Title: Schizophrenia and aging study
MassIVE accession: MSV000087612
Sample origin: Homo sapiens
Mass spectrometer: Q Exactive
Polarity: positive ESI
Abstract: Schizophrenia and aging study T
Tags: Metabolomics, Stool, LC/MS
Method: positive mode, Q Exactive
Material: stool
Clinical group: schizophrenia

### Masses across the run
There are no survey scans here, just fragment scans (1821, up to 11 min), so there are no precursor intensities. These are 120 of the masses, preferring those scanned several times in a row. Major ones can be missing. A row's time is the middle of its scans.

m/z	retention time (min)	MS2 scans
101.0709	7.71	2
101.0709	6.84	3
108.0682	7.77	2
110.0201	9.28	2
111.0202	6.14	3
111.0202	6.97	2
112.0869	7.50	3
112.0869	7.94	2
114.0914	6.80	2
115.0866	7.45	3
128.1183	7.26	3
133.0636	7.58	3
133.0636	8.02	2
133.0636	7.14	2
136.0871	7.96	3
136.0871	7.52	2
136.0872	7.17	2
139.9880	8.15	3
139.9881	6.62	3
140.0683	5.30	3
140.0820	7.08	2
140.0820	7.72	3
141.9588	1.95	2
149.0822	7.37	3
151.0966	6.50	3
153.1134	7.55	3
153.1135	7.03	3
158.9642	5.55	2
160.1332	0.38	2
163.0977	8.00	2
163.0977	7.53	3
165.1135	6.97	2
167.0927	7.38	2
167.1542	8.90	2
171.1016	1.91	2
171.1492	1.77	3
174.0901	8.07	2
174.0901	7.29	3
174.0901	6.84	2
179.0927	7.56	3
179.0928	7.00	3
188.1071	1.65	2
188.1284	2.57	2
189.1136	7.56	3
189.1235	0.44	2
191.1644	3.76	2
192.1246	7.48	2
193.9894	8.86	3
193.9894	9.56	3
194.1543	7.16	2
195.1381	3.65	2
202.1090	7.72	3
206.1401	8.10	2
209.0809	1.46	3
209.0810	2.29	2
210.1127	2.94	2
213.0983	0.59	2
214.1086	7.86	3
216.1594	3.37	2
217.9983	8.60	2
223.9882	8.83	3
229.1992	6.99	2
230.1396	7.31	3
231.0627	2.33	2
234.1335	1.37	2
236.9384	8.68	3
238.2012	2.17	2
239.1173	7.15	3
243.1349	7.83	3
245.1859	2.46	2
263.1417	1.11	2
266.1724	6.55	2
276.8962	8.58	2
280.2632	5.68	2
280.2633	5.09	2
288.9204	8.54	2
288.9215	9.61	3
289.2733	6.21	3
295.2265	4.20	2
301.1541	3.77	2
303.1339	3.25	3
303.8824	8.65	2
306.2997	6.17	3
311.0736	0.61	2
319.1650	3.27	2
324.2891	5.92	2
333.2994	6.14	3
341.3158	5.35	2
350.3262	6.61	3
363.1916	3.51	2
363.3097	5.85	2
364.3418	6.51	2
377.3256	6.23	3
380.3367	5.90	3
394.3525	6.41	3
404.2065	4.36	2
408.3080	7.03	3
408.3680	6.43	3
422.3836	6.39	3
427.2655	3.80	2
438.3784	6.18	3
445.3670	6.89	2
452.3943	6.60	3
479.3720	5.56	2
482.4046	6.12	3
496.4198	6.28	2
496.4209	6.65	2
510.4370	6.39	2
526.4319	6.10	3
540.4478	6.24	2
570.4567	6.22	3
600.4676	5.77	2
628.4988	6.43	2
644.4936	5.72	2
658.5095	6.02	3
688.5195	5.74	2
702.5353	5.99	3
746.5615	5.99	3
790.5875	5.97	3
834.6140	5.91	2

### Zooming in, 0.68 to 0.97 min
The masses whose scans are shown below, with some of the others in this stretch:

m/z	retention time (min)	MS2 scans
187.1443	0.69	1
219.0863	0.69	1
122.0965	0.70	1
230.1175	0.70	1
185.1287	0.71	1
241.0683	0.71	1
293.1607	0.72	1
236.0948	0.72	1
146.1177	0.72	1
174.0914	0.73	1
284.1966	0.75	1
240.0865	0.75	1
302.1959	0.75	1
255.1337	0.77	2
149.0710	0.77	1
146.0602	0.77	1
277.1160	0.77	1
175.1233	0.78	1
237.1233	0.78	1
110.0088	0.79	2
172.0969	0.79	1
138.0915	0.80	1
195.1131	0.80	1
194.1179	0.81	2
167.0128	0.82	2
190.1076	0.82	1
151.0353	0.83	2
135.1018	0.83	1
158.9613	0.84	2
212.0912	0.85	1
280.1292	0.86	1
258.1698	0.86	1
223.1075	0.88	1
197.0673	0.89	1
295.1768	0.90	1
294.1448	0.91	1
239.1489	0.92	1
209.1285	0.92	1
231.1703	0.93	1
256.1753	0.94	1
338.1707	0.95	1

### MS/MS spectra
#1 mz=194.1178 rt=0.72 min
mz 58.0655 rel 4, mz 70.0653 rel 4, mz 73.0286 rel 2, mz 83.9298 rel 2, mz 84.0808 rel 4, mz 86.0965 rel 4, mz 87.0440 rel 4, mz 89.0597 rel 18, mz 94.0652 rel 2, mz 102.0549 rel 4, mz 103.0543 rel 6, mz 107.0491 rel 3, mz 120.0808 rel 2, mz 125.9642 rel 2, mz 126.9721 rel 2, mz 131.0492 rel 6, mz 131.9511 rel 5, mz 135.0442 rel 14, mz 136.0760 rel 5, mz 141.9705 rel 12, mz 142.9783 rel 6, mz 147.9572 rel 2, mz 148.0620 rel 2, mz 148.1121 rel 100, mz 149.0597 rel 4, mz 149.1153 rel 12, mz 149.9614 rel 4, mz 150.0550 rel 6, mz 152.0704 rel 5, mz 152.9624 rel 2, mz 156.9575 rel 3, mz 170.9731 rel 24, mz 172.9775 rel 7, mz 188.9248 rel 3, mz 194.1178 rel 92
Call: Ion C11H16NO2+, likely [M+H]+ of C11H15NO2; structure open.
Candidates for C11H15NO2 [M+H]+, with the chance of each:
- N,N-Dimethyl-phenylalanine, CN(C)C(Cc1ccccc1)C(=O)O, p=0.27
- not listed, p=0.73
Peaks:
- m/z 194.1178 C11H16NO2+ (precursor)
- m/z 152.0704 C8H10NO2+ loss of C3H6
- m/z 150.0550 C8H8NO2+ loss of C3H8
- m/z 148.1121 C10H14N+ loss of CH2O2
- m/z 136.0760 C8H10NO+ loss of C3H6O
- m/z 135.0442 C8H7O2+ loss of C3H9N
- m/z 131.0492 C9H7O+
- m/z 103.0543 C8H7+ loss of C3H9NO2
- m/z 86.0965 C5H12N+
- m/z 58.0655 C3H8N+

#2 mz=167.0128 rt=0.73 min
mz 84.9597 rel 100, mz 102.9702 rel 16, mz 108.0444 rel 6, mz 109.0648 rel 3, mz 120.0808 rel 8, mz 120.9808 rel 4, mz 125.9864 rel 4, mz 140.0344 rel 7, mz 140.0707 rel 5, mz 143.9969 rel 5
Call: Reads as calcium adduct ion (CaC5H7N2O2+).

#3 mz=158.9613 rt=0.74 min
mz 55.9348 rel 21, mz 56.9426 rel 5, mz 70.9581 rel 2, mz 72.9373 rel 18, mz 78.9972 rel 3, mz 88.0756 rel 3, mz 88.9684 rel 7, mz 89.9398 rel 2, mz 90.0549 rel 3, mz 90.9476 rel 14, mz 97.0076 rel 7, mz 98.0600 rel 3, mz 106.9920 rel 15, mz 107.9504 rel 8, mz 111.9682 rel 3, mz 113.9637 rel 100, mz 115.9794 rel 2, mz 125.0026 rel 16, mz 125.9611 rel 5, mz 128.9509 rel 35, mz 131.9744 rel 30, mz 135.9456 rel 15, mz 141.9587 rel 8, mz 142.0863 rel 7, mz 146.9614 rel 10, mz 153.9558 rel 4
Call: Reads as salt cluster ion.

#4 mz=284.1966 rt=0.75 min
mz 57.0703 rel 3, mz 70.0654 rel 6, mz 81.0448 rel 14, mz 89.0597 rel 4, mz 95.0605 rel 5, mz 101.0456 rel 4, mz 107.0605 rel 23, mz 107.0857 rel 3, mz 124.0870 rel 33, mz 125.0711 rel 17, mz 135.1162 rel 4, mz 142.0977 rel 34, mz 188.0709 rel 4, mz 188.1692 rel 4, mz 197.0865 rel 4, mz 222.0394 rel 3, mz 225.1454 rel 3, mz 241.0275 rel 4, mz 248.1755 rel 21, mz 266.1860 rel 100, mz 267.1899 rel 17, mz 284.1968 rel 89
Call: Ion C14H26N3O3+, likely [M+H]+ of C14H25N3O3; structure open.
Candidates for C14H25N3O3 [M+H]+, with the chance of each:
- CCCCCC(O)CC(=O)NC(CO)Cc1cnc[nH]1 (in silico), p=0.07
- CCC(O)CCCCC(=O)NC(CO)Cc1cnc[nH]1 (in silico), p=0.03
- O=C(CCCCCCCO)NC(CO)Cc1cnc[nH]1 (in silico), p=0.03
- not listed, p=0.87
Peaks:
- m/z 284.1968 C14H26N3O3+ (precursor)
- m/z 266.1860 C14H24N3O2+ loss of H2O
- m/z 248.1755 C14H22N3O+ loss of 2 H2O
- m/z 142.0977 C6H12N3O+
- m/z 125.0711 C6H9N2O+
- m/z 124.0870 C6H10N3+
- m/z 107.0605 C6H7N2+
- m/z 95.0605 C5H7N2+
- m/z 81.0448 C4H5N2+
- m/z 70.0654 C4H8N+

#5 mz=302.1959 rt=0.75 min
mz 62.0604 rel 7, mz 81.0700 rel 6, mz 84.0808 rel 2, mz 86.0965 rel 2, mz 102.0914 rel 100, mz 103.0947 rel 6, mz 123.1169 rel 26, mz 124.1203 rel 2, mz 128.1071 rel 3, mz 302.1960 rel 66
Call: Tentatively CC1(C)CC(OC(=O)CCC(=O)O)CC(C)(C)N1CCO (C15H27NO5, [M+H]+).
Candidates for C15H27NO5 [M+H]+, with the chance of each:
- CC1(C)CC(OC(=O)CCC(=O)O)CC(C)(C)N1CCO, p=0.66
- CC1(C)CC(O)CC(C)(C)N1CCOC(=O)CCC(=O)O, p=0.05
- CCON1C(C)(C)CC(OC(=O)CCC(=O)O)CC1(C)C, p=0.04
- CC(O)N1C(C)(C)CC(OC(=O)CCC(=O)O)CC1(C)C, p=0.03
- not listed, p=0.22
Peaks:
- m/z 302.1960 C15H28NO5+ (precursor)
- m/z 123.1169 C9H15+
- m/z 102.0914 C5H12NO+
- m/z 81.0700 C6H9+
- m/z 62.0604 C2H8NO+

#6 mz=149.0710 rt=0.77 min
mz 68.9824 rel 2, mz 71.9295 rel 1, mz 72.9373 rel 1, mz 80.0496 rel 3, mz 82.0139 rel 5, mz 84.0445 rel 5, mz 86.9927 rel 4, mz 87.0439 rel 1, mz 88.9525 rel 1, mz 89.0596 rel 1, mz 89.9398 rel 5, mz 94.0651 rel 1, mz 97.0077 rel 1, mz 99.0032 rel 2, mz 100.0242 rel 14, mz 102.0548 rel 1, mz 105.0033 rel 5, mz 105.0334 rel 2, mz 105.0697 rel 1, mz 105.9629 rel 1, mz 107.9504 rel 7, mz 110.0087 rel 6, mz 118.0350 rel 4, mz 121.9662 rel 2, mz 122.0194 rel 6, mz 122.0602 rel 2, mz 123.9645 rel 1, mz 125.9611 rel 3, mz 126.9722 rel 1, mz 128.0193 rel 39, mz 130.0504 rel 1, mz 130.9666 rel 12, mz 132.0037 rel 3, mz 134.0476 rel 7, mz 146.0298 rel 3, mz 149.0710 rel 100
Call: Tentative composition C8H9N2O+. The call may need more than this one scan.

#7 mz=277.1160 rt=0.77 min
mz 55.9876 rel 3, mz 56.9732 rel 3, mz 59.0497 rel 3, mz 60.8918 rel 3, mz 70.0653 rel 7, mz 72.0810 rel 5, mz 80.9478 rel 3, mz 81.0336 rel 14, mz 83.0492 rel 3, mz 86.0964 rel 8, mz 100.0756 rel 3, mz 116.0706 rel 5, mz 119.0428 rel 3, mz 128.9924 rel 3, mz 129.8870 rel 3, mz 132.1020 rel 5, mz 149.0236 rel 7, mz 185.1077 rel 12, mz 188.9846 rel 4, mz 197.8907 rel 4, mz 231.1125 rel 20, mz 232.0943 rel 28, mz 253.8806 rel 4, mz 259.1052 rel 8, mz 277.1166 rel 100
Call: Tentative composition C12H18N2NaO4+. Another ion of the same compound would help confirm this.
Peaks:
- m/z 277.1166 C12H18N2NaO4+ (precursor)
- m/z 259.1052 C12H16N2NaO3+ loss of H2O
- m/z 232.0943 C11H15NNaO3+ loss of CH3NO
- m/z 185.1077 C12H13N2+
- m/z 149.0236 C8H5O3+
- m/z 132.1020 C6H14NO2+
- m/z 128.9924 C3HN2O4+
- m/z 116.0706 C5H10NO2+
- m/z 100.0756 C5H10NO+
- m/z 86.0964 C5H12N+
- m/z 83.0492 C5H7O+
- m/z 81.0336 C5H5O+
- m/z 72.0810 C4H10N+
- m/z 70.0653 C4H8N+
- m/z 59.0497 C3H7O+

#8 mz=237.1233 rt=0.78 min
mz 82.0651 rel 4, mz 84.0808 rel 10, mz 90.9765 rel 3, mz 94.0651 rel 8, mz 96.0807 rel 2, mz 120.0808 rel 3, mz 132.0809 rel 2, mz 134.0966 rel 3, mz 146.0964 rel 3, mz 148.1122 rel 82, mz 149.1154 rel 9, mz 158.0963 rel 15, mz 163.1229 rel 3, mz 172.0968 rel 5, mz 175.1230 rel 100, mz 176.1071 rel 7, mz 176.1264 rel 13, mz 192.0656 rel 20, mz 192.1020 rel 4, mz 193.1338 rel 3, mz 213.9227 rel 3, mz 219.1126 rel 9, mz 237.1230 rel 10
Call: The ion is C12H17N2O3+.
Candidates for C12H18N2O4 [M+H-H2O]+, with the chance of each:
- pyrraline, NC(CCCCn1c(C=O)ccc1CO)C(=O)O, p=0.25
- not listed, p=0.75
Peaks:
- m/z 237.1230 C12H17N2O3+ (precursor)
- m/z 219.1126 C12H15N2O2+ loss of H2O
- m/z 192.1020 C11H14NO2+ loss of CH3NO
- m/z 192.0656 C10H10NO3+ loss of C2H7N
- m/z 176.1071 C11H14NO+ loss of CH3NO2
- m/z 175.1230 C11H15N2+ loss of CH2O3
- m/z 172.0968 C8H14NO3+ loss of C4H3N
- m/z 158.0963 C11H12N+ loss of CH5NO3
- m/z 148.1122 C10H14N+ loss of C2H3NO3
- m/z 94.0651 C6H8N+
- m/z 84.0808 C5H10N+

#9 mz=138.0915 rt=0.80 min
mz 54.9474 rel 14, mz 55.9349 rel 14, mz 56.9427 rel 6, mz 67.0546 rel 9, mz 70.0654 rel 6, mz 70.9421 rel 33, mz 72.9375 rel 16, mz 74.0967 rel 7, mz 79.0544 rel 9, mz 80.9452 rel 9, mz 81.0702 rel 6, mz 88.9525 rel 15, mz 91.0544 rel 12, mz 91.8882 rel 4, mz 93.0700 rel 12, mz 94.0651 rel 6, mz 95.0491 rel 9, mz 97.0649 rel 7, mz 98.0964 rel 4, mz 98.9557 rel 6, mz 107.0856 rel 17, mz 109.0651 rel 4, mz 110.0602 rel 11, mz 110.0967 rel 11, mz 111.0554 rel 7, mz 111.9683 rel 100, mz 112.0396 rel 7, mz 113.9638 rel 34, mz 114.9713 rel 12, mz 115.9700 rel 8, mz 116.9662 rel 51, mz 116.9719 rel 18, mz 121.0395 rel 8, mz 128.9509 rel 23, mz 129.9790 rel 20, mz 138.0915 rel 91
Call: The ion is C8H12NO+. A better scan would help confirm this. Much of the strong signal is not assigned to this ion.

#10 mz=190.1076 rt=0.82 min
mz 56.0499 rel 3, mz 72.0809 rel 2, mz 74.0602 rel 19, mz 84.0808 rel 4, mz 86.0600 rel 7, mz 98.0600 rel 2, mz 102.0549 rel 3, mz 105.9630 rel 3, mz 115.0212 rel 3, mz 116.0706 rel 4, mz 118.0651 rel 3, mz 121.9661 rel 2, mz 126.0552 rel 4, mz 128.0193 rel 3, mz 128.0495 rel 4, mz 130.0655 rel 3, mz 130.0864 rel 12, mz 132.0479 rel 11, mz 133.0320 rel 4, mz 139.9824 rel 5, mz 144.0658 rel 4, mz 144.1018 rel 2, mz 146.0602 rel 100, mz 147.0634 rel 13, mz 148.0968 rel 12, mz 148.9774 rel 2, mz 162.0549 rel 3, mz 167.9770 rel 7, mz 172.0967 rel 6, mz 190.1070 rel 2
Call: Tentative composition C8H16NO4+. Much of the strong signal is not assigned to this ion.

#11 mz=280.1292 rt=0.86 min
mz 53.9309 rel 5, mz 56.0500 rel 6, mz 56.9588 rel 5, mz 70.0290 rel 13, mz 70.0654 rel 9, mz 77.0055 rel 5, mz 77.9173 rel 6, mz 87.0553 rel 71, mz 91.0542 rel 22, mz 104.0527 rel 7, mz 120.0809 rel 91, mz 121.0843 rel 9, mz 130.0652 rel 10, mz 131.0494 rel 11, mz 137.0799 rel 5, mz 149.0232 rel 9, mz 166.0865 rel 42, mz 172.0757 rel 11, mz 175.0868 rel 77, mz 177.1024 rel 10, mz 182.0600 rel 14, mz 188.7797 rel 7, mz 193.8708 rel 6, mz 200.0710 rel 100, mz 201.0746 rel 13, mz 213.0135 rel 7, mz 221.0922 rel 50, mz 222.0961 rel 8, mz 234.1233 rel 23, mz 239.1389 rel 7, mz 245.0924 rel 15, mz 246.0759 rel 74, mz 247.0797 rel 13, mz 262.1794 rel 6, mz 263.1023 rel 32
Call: Putatively asparaginyl-phenylalanine (C13H17N3O4, [M+H]+): NC(=O)CC(N)C(=O)NC(Cc1ccccc1)C(=O)O.
Peaks:
- m/z 263.1023 C13H15N2O4+ loss of NH3
- m/z 245.0924 C13H13N2O3+ loss of H2O + NH3
- m/z 234.1233 C12H16N3O2+ loss of CH2O2
- m/z 221.0922 C11H13N2O3+ from *C(N)C(=O)NC(Cc1ccccc1)C(=O)O
- m/z 200.0710 C12H10NO2+
- m/z 182.0600 C12H8NO+
- m/z 177.1024 C10H13N2O+
- m/z 175.0868 C10H11N2O+
- m/z 172.0757 C11H10NO+
- m/z 166.0865 C9H12NO2+ from *NC(Cc1ccccc1)C(=O)O
- m/z 149.0232 C8H5O3+
- m/z 131.0494 C9H7O+
- m/z 130.0652 C9H8N+
- m/z 120.0809 C8H10N+ phenylalanine immonium
- m/z 91.0542 C7H7+ benzyl/tropylium
- m/z 87.0553 C3H7N2O+
- m/z 70.0654 C4H8N+
- m/z 70.0290 C3H4NO+

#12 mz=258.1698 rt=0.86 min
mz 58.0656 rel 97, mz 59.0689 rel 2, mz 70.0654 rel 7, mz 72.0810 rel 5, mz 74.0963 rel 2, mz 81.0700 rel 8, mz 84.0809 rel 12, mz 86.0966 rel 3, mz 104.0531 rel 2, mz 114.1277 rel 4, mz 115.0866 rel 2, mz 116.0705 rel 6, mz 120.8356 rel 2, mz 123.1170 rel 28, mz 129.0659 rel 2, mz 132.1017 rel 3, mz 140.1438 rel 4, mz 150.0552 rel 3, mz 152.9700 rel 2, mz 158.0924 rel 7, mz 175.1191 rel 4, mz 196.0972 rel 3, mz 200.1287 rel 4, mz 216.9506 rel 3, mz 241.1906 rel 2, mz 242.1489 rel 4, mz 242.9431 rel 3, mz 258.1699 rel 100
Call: Ion C13H24NO4+, likely [M+H]+ of C13H23NO4; structure open.
Candidates for C13H23NO4 [M+H]+, with the chance of each:
- 4-oxo-4-(2,2,6,6-tetramethylpiperidin-4-yl)oxybutanoic acid, CC1(C)CC(OC(=O)CCC(=O)O)CC(C)(C)N1, p=0.39
- COC(=O)CC(=O)OC1CC(C)(C)NC(C)(C)C1, p=0.07
- not listed, p=0.54
Peaks:
- m/z 258.1699 C13H24NO4+ (precursor)
- m/z 200.1287 C10H18NO3+ loss of C3H6O
- m/z 140.1438 C9H18N+
- m/z 123.1170 C9H15+
- m/z 116.0705 C5H10NO2+
- m/z 114.1277 C7H16N+
- m/z 84.0809 C5H10N+
- m/z 81.0700 C6H9+
- m/z 72.0810 C4H10N+
- m/z 70.0654 C4H8N+
- m/z 58.0656 C3H8N+

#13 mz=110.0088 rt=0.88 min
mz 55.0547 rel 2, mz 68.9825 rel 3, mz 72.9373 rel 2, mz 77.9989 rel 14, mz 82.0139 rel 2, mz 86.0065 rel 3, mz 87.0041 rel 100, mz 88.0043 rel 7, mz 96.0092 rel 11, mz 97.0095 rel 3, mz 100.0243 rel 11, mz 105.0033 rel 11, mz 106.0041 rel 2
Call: Reads as magnesium adduct ion (MgC3H4NO2+).

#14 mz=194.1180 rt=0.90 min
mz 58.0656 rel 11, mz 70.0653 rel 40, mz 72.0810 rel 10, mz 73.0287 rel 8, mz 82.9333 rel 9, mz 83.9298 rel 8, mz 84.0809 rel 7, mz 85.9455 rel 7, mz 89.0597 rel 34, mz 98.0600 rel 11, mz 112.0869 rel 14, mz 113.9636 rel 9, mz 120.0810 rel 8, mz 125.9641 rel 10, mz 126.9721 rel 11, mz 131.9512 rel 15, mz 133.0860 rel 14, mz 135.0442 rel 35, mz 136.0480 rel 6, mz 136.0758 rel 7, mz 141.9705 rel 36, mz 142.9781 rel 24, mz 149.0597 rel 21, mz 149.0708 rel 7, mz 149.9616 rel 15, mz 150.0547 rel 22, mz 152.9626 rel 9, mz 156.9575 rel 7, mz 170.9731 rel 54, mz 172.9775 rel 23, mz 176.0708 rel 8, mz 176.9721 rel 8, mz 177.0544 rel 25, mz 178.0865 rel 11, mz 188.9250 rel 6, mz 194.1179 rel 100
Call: Tentative composition C11H16NO2+. A better scan would help confirm this.

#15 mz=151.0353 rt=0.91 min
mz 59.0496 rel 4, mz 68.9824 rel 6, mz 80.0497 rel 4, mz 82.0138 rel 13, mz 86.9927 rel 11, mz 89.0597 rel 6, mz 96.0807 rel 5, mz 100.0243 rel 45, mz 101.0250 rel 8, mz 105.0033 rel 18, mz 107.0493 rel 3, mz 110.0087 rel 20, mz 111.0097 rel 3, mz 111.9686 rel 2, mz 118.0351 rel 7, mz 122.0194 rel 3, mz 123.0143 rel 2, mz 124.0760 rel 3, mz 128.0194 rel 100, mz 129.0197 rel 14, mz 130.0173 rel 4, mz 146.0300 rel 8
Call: Reads as magnesium adduct ion (MgC5H7N2O2+).

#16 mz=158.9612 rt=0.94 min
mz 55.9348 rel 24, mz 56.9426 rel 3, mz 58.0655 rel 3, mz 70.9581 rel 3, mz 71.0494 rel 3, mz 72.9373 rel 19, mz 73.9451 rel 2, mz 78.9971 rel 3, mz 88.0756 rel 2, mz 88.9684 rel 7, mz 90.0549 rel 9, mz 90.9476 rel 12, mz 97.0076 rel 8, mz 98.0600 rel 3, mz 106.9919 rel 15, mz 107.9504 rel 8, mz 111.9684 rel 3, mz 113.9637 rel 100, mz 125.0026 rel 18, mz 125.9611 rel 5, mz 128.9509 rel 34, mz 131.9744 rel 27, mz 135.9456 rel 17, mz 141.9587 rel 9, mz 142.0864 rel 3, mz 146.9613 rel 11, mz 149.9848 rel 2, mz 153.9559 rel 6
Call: Reads as inorganic or metal-containing ion.

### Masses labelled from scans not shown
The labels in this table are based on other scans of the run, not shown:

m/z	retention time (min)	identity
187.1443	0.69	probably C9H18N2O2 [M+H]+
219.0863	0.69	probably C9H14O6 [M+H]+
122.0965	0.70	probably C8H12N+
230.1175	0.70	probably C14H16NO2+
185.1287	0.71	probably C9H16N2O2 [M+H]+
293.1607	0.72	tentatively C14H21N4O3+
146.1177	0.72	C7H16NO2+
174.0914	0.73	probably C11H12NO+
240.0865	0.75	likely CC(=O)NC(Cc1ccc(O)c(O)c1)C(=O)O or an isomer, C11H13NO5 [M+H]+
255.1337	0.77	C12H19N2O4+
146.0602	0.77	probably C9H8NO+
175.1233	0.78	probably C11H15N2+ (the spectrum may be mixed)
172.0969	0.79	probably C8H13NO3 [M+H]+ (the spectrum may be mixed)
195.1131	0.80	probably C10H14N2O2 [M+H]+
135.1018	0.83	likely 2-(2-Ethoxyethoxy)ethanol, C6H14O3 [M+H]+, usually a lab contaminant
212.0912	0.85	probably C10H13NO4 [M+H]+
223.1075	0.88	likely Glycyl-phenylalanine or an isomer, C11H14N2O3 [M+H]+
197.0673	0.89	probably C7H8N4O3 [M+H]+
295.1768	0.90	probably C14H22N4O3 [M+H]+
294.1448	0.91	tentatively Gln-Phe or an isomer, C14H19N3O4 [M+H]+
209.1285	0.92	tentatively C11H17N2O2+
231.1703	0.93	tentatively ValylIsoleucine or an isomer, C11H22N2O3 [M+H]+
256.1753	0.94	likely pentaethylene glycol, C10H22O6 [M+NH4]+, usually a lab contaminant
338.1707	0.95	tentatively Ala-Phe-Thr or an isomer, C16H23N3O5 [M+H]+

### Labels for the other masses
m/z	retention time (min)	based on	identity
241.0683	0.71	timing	probably [M+Na]+ of the molecule that gives 219.0863 (C9H14O6)
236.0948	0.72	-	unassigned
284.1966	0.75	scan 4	probably C14H25N3O3 [M+H]+
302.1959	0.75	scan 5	tentatively CC1(C)CC(OC(=O)CCC(=O)O)CC(C)(C)N1CCO, C15H27NO5 [M+H]+, usually a lab contaminant
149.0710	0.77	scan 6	tentatively C8H9N2O+
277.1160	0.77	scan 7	tentatively C12H18N2NaO4+
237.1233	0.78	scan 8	C12H17N2O3+
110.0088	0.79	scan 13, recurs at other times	probably a magnesium adduct ion (perhaps background, or a peak's tail)
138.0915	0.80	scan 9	probably C8H12NO+ (the spectrum may be mixed)
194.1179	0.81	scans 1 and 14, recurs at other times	probably C11H15NO2 [M+H]+ (perhaps background, or a peak's tail)
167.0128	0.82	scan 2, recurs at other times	probably a calcium adduct ion (perhaps background, or a peak's tail)
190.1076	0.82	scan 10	tentatively C8H16NO4+ (the spectrum may be mixed)
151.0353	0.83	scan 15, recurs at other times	probably a magnesium adduct ion (perhaps background, or a peak's tail)
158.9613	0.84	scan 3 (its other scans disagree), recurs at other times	probably a salt cluster ion (perhaps background, or a peak's tail)
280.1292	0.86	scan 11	putatively asparaginyl-phenylalanine, C13H17N3O4 [M+H]+
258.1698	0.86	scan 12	probably C13H23NO4 [M+H]+
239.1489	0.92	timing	probably [M+H]+ of the molecule that gives 256.1753 (likely pentaethylene glycol), usually a lab contaminant

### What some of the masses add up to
- At 0.69 min, 2 masses probably come from one molecule, C9H14O6: 219.0863 [M+H]+ and 241.0683 [M+Na]+.
- At 0.94 min, 2 masses probably come from one molecule, likely pentaethylene glycol (C10H22O6), usually a lab contaminant: 256.1753 [M+NH4]+ and 239.1489 [M+H]+.